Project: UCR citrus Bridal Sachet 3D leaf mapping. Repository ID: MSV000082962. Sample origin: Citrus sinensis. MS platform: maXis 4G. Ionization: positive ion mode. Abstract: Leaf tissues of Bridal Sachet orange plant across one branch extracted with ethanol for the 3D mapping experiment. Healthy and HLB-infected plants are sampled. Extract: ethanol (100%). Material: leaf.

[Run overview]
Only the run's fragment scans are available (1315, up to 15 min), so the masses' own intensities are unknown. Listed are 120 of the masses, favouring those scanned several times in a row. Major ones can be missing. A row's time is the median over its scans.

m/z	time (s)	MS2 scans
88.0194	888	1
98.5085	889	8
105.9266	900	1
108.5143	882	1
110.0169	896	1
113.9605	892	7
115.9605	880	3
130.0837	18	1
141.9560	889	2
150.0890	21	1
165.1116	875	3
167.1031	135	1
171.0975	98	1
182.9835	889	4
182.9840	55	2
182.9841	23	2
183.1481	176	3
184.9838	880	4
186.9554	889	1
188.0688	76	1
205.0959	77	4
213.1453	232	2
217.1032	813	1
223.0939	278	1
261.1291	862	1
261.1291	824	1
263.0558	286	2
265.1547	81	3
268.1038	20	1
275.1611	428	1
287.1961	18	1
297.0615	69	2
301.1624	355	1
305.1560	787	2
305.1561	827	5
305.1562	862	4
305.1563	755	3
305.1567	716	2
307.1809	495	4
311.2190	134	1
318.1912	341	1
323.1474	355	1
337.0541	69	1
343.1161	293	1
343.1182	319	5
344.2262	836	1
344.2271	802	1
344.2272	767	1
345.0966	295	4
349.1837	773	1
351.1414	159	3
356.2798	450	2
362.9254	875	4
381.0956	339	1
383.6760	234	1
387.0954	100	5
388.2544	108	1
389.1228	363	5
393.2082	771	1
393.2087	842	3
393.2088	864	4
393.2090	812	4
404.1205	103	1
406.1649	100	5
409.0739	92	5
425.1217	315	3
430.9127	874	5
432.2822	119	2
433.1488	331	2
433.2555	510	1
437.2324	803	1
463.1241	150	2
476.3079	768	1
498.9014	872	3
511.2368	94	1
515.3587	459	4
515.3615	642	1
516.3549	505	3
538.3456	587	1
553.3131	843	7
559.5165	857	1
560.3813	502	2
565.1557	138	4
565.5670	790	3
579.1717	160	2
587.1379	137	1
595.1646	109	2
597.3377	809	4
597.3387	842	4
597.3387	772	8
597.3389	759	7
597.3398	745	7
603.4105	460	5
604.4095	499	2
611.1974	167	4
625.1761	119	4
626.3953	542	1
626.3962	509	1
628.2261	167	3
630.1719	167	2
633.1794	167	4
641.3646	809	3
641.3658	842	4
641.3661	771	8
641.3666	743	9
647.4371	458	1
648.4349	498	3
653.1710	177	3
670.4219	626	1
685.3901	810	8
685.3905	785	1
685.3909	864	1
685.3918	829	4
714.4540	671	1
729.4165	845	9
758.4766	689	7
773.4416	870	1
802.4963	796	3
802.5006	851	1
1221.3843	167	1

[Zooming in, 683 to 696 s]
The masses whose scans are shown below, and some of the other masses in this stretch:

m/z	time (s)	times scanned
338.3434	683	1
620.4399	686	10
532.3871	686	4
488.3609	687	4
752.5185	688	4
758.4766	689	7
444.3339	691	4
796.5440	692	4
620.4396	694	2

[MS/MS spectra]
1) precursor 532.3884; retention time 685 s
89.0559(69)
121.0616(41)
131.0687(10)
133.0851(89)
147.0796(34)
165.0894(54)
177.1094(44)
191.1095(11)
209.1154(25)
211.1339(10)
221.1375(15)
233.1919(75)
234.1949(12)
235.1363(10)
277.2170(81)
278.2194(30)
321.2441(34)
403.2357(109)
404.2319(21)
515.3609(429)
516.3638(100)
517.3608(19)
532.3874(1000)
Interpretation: Likely CC(C)(C)CC(C)(C)c1ccc(OCCOCCOCCOCCOCCOCCOCCO)cc1 (C28H50O8, [M+NH4]+). (p = 0.76). Likely class: Benzene and substituted derivatives.
Peak formulas, by exact mass: 515.3609: C28H51O8+ (loss of NH3); 277.2170: C18H29O2+ from *CCOCCOc1ccc(C(C)(C)CC(C)(C)C)cc1; 209.1154: C12H17O3+; 147.0796: C10H11O+
Ranked candidates for C28H50O8 [M+NH4]+: CC(C)(C)CC(C)(C)c1ccc(OCCOCCOCCOCCOCCOCCOCCO)cc1: 76%; CCCCCC(C)(C)c1ccc(OCCOCCOCCOCCOCCOCCOCCO)cc1: 4%; other: 20%

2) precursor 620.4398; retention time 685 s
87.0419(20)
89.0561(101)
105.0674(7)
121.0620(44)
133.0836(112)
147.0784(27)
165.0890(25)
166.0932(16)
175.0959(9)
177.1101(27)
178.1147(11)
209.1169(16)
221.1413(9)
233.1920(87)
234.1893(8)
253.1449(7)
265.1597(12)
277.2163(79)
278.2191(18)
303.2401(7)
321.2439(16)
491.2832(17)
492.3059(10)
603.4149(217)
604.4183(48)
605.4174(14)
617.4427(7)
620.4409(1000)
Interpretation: The ion is C32H62NO10+. This scan alone may not settle the call.

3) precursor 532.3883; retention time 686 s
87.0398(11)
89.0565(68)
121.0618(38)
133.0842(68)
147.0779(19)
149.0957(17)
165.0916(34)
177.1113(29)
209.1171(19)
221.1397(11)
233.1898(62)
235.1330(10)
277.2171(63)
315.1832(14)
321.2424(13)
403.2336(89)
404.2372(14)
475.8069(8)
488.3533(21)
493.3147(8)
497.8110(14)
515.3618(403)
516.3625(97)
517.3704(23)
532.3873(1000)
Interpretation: The ion is C28H54NO8+.

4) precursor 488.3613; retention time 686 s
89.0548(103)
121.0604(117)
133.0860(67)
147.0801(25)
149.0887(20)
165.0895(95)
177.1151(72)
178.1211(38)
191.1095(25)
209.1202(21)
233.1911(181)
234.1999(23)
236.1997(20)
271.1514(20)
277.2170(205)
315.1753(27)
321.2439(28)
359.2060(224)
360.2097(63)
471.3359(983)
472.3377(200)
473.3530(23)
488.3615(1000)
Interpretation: The ion is C26H50NO7+. This scan alone may not settle the call.

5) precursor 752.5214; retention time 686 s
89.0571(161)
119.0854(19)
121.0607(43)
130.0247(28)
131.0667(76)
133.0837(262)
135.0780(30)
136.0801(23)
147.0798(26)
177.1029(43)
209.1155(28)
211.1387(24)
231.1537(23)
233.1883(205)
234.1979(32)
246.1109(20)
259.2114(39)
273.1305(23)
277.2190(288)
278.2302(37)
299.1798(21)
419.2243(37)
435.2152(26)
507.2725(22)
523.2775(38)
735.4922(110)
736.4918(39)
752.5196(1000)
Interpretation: The ion is C38H74NO13+. This scan alone may not settle the call.

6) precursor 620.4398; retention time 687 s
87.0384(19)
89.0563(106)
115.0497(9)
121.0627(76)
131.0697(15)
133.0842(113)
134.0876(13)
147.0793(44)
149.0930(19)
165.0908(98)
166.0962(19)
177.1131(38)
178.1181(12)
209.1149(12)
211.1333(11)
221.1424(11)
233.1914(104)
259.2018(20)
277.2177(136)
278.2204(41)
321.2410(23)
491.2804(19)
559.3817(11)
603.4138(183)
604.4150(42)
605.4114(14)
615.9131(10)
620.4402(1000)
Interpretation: [M+NH4]+ of C32H58O10; best candidate, uncertain: CCCCCCCCc1ccc(OCCOCCOCCOCCOCCOCCOCCOCCOCCO)cc1. (p = 0.58).
Peak formulas, by exact mass: 620.4402: C32H62NO10+ (precursor); 603.4138: C32H59O10+ (loss of NH3); 559.3817: C30H55O9+ (loss of C2H7NO); 491.2804: C24H43O10+; 321.2410: C20H33O3+; 277.2177: C18H29O2+; 211.1333: C12H19O3+; 209.1149: C12H17O3+; 147.0793: C10H11O+; 131.0697: C6H11O3+
Ranked candidates for C32H58O10 [M+NH4]+: CCCCCCCCc1ccc(OCCOCCOCCOCCOCCOCCOCCOCCOCCO)cc1: 58%; other: 42%

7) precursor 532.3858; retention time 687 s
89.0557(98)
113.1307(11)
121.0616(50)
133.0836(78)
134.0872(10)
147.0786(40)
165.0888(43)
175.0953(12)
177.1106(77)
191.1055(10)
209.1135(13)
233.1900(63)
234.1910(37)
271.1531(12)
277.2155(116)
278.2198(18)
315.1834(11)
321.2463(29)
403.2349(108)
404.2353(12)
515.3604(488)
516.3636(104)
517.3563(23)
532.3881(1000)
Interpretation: Likely CC(C)(C)CC(C)(C)c1ccc(OCCOCCOCCOCCOCCOCCOCCO)cc1 (C28H50O8, [M+NH4]+). (p = 0.76).
Peak formulas, by exact mass: 532.3881: C28H54NO8+ (precursor); 515.3604: C28H51O8+ (loss of NH3); 403.2349: C20H35O8+ from *c1ccc(OCCOCCOCCOCCOCCOCCOCCO)cc1; 277.2155: C18H29O2+ from *CCOCCOc1ccc(C(C)(C)CC(C)(C)C)cc1; 147.0786: C10H11O+
Ranked candidates for C28H50O8 [M+NH4]+: CC(C)(C)CC(C)(C)c1ccc(OCCOCCOCCOCCOCCOCCOCCO)cc1: 76%; CCCCCC(C)(C)c1ccc(OCCOCCOCCOCCOCCOCCOCCO)cc1: 4%; other: 20%

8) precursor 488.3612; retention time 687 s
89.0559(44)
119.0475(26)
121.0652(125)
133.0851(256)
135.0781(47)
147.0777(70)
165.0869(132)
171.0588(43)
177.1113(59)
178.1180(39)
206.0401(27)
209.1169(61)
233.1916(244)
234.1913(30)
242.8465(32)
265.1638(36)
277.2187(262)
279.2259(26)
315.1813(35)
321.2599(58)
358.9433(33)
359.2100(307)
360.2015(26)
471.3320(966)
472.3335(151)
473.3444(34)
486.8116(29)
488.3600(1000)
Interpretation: Likely CC(C)(C)CC(C)(C)c1ccc(OCCOCCOCCOCCOCCOCCO)cc1 (C26H46O7, [M+NH4]+). (p = 0.75).
Peak formulas, by exact mass: 488.3600: C26H50NO7+ (precursor); 471.3320: C26H47O7+ (loss of NH3); 321.2599: C17H37O5+; 209.1169: C12H17O3+
Ranked candidates for C26H46O7 [M+NH4]+: CC(C)(C)CC(C)(C)c1ccc(OCCOCCOCCOCCOCCOCCO)cc1: 75%; other: 25%

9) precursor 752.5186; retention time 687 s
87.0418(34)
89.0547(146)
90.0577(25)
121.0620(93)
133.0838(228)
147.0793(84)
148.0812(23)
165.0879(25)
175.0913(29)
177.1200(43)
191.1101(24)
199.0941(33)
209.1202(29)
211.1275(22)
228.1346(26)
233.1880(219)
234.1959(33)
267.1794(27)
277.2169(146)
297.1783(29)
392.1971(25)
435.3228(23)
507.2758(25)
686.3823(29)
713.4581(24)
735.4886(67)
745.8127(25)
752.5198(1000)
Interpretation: Best ion formula, uncertain: C38H74NO13+. This scan alone may not settle the call.

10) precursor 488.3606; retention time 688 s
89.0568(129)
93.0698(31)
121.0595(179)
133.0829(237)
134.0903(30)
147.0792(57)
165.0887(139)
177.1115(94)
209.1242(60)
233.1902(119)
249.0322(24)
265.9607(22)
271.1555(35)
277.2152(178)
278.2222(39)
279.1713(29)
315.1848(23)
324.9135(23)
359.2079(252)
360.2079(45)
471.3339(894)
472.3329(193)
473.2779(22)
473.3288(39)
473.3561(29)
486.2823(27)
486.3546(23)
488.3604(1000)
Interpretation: Likely CC(C)(C)CC(C)(C)c1ccc(OCCOCCOCCOCCOCCOCCO)cc1 (C26H46O7, [M+NH4]+). (p = 0.75).
Peak formulas, by exact mass: 471.3339: C26H47O7+ (loss of NH3); 359.2079: C18H31O7+ from *c1ccc(OCCOCCOCCOCCOCCOCCO)cc1; 147.0792: C10H11O+
Ranked candidates for C26H46O7 [M+NH4]+: CC(C)(C)CC(C)(C)c1ccc(OCCOCCOCCOCCOCCOCCO)cc1: 75%; other: 25%

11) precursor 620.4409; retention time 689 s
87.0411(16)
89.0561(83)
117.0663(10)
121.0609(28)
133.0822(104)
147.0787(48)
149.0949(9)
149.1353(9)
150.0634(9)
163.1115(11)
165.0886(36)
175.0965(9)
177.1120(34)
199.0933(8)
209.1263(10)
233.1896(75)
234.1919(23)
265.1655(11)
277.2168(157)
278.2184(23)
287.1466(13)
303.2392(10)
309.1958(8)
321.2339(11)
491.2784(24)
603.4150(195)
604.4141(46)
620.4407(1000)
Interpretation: The ion is C32H62NO10+. This scan alone may not settle the call.

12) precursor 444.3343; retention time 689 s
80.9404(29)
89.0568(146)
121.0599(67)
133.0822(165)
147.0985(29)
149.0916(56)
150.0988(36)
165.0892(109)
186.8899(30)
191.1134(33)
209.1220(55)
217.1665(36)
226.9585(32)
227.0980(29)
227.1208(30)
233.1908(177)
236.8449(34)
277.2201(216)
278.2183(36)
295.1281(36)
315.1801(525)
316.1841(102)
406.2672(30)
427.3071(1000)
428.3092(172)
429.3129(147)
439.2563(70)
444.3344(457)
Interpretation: Likely CC(C)(C)CC(C)(C)c1ccc(OCCOCCOCCOCCOCCO)cc1 (C24H42O6, [M+NH4]+). (p = 0.72). Likely class: Benzene and substituted derivatives. This scan alone may not settle the call.
Peak formulas, by exact mass: 444.3344: C24H46NO6+ (precursor); 427.3071: C24H43O6+ (loss of NH3); 315.1801: C16H27O6+ from *c1ccc(OCCOCCOCCOCCOCCO)cc1
Ranked candidates for C24H42O6 [M+NH4]+: CC(C)(C)CC(C)(C)c1ccc(OCCOCCOCCOCCOCCO)cc1: 72%; other: 28%

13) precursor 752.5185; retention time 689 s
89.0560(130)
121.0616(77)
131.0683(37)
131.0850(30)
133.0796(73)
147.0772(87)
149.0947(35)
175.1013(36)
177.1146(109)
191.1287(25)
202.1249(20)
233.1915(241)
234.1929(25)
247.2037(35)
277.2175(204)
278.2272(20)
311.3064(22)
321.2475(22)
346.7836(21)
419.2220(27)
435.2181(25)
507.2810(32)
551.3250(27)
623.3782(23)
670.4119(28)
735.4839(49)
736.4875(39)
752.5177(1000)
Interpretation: Best ion formula, uncertain: C38H74NO13+.

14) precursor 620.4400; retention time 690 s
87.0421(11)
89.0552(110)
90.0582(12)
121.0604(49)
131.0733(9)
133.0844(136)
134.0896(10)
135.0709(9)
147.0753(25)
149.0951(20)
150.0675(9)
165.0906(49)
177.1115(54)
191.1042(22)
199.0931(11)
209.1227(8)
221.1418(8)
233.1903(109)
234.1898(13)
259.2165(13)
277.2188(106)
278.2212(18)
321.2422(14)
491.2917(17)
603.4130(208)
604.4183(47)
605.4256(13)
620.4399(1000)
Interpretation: [M+NH4]+ of C32H58O10; best candidate, uncertain: Igepal CA, CC(C)(C)CC(C)(C)c1ccc(OCCOCCOCCOCCOCCOCCOCCOCCOCCO)cc1. (p = 0.58).
Peak formulas, by exact mass: 620.4399: C32H62NO10+ (precursor); 603.4130: C32H59O10+ (loss of NH3); 321.2422: C20H33O3+; 191.1042: C12H15O2+; 149.0951: C10H13O+
Ranked candidates for C32H58O10 [M+NH4]+: Igepal CA, CC(C)(C)CC(C)(C)c1ccc(OCCOCCOCCOCCOCCOCCOCCOCCOCCO)cc1: 58%; CCCCCCCCc1ccc(OCCOCCOCCOCCOCCOCCOCCOCCOCCO)cc1: 13%; other: 29%

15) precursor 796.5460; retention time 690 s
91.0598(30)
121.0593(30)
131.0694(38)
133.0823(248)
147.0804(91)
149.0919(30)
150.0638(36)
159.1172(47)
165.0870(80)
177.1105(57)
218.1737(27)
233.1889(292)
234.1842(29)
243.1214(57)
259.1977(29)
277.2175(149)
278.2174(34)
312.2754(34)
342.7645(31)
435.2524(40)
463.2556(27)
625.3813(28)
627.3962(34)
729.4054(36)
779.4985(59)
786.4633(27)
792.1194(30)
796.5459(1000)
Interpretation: Best ion formula, uncertain: C40H78NO14+. This scan alone may not settle the call. (p = 0.81).
Peak formulas, by exact mass: 796.5459: C40H78NO14+ (precursor); 627.3962: C30H59O13+; 625.3813: C30H57O13+; 463.2556: C22H39O10+; 435.2524: C28H35O4+; 277.2175: C18H29O2+; 243.1214: C12H19O5+; 234.1842: C15H24NO+; 218.1737: C11H24NO3+; 159.1172: C12H15+; 147.0804: C10H11O+; 131.0694: C6H11O3+
Ranked candidates for C40H74O14 [M+NH4]+: Triton X-100.13, CC(C)(C)CC(C)(C)c1ccc(OCCOCCOCCOCCOCCOCCOCCOCCOCCOCCOCCOCCOCCO)cc1: 7%; CCCCCCCCc1ccc(OCCOCCOCCOCCOCCOCCOCCOCCOCCOCCOCCOCCOCCO)cc1: 7%; other: 86%

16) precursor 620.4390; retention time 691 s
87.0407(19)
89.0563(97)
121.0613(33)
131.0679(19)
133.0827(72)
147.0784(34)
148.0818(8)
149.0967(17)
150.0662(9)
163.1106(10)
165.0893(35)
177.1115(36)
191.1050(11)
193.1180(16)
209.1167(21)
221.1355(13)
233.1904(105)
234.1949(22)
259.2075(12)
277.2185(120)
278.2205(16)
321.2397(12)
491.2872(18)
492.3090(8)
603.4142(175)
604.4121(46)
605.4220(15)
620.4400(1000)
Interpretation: The ion is C32H62NO10+.

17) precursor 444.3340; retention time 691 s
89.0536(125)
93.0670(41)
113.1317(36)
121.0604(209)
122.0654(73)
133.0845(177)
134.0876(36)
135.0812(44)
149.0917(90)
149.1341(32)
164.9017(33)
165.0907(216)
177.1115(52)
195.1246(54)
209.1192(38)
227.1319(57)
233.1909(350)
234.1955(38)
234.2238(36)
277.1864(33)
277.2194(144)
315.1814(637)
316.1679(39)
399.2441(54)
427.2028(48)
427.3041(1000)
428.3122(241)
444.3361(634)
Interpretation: Neutral losses: NH3 to 427.3041.

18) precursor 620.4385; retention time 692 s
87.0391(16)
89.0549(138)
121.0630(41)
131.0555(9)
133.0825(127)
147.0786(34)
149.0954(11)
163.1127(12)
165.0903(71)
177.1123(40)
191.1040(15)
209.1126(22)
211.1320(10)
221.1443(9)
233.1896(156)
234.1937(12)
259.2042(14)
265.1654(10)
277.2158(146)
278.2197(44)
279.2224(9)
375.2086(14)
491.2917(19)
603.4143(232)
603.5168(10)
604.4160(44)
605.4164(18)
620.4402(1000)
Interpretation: The ion is C32H62NO10+.

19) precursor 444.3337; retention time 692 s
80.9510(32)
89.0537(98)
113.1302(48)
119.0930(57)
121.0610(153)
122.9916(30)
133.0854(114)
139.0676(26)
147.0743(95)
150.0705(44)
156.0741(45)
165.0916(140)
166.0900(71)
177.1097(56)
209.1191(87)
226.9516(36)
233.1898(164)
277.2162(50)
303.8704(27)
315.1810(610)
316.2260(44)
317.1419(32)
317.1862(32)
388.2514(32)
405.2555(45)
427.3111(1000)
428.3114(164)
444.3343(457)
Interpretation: The ion is C24H46NO6+. This scan alone may not settle the call. (p = 0.97).
Peak formulas, by exact mass: 444.3343: C24H46NO6+ (precursor); 315.1810: C16H27O6+

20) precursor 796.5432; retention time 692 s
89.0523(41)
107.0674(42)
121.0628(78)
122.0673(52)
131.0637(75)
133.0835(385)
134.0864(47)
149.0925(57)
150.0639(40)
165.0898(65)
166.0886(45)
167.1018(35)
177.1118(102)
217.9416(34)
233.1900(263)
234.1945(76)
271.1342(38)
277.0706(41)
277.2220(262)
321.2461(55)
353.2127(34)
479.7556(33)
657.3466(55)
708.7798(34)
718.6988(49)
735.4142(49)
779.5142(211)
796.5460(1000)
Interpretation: The ion is C40H78NO14+. This scan alone may not settle the call. (p = 0.95).
Peak formulas, by exact mass: 796.5460: C40H78NO14+ (precursor); 779.5142: C40H75O14+ (loss of NH3); 277.0706: C14H13O6+

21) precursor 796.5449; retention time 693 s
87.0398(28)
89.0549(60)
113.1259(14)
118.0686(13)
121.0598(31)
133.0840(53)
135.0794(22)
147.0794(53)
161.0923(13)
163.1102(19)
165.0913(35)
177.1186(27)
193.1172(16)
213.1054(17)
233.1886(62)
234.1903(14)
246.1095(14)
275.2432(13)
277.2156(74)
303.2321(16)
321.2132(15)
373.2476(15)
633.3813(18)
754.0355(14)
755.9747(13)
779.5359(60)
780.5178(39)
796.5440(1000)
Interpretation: The ion is C40H78NO14+. This scan alone may not settle the call. (p = 0.95).
Peak formulas, by exact mass: 796.5440: C40H78NO14+ (precursor); 373.2476: C27H33O+; 303.2321: C20H31O2+; 277.2156: C18H29O2+; 163.1102: C11H15O+; 147.0794: C10H11O+; 135.0794: C9H11O+

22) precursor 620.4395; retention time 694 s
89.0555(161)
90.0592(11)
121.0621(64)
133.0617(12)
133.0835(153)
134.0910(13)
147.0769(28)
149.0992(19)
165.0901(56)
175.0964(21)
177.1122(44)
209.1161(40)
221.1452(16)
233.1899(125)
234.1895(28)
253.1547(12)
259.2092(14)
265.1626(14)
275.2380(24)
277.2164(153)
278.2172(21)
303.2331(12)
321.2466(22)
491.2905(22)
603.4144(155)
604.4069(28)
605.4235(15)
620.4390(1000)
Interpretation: The ion is C32H62NO10+. This scan alone may not settle the call.

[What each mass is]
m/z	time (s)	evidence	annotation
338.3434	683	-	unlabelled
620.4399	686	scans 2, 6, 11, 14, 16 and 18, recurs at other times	tentatively CCCCCCCCc1ccc(OCCOCCOCCOCCOCCOCCOCCOCCOCCO)cc1, C32H58O10 [M+NH4]+, usually a lab contaminant (perhaps background, or a peak's tail)
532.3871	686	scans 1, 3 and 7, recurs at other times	likely CC(C)(C)CC(C)(C)c1ccc(OCCOCCOCCOCCOCCOCCOCCO)cc1, C28H50O8 [M+NH4]+, usually a lab contaminant (perhaps background, or a peak's tail)
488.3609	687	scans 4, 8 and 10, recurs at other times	likely CC(C)(C)CC(C)(C)c1ccc(OCCOCCOCCOCCOCCOCCO)cc1, C26H46O7 [M+NH4]+, usually a lab contaminant (perhaps background, or a peak's tail)
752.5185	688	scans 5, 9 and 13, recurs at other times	probably C38H74NO13+ (perhaps background, or a peak's tail)
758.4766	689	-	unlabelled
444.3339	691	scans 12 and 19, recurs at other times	likely CC(C)(C)CC(C)(C)c1ccc(OCCOCCOCCOCCOCCO)cc1, C24H42O6 [M+NH4]+, usually a lab contaminant (perhaps background, or a peak's tail)
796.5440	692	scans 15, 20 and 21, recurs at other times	tentatively C40H78NO14+ (perhaps background, or a peak's tail)
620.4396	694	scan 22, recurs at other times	probably C32H62NO10+ (perhaps background, or a peak's tail)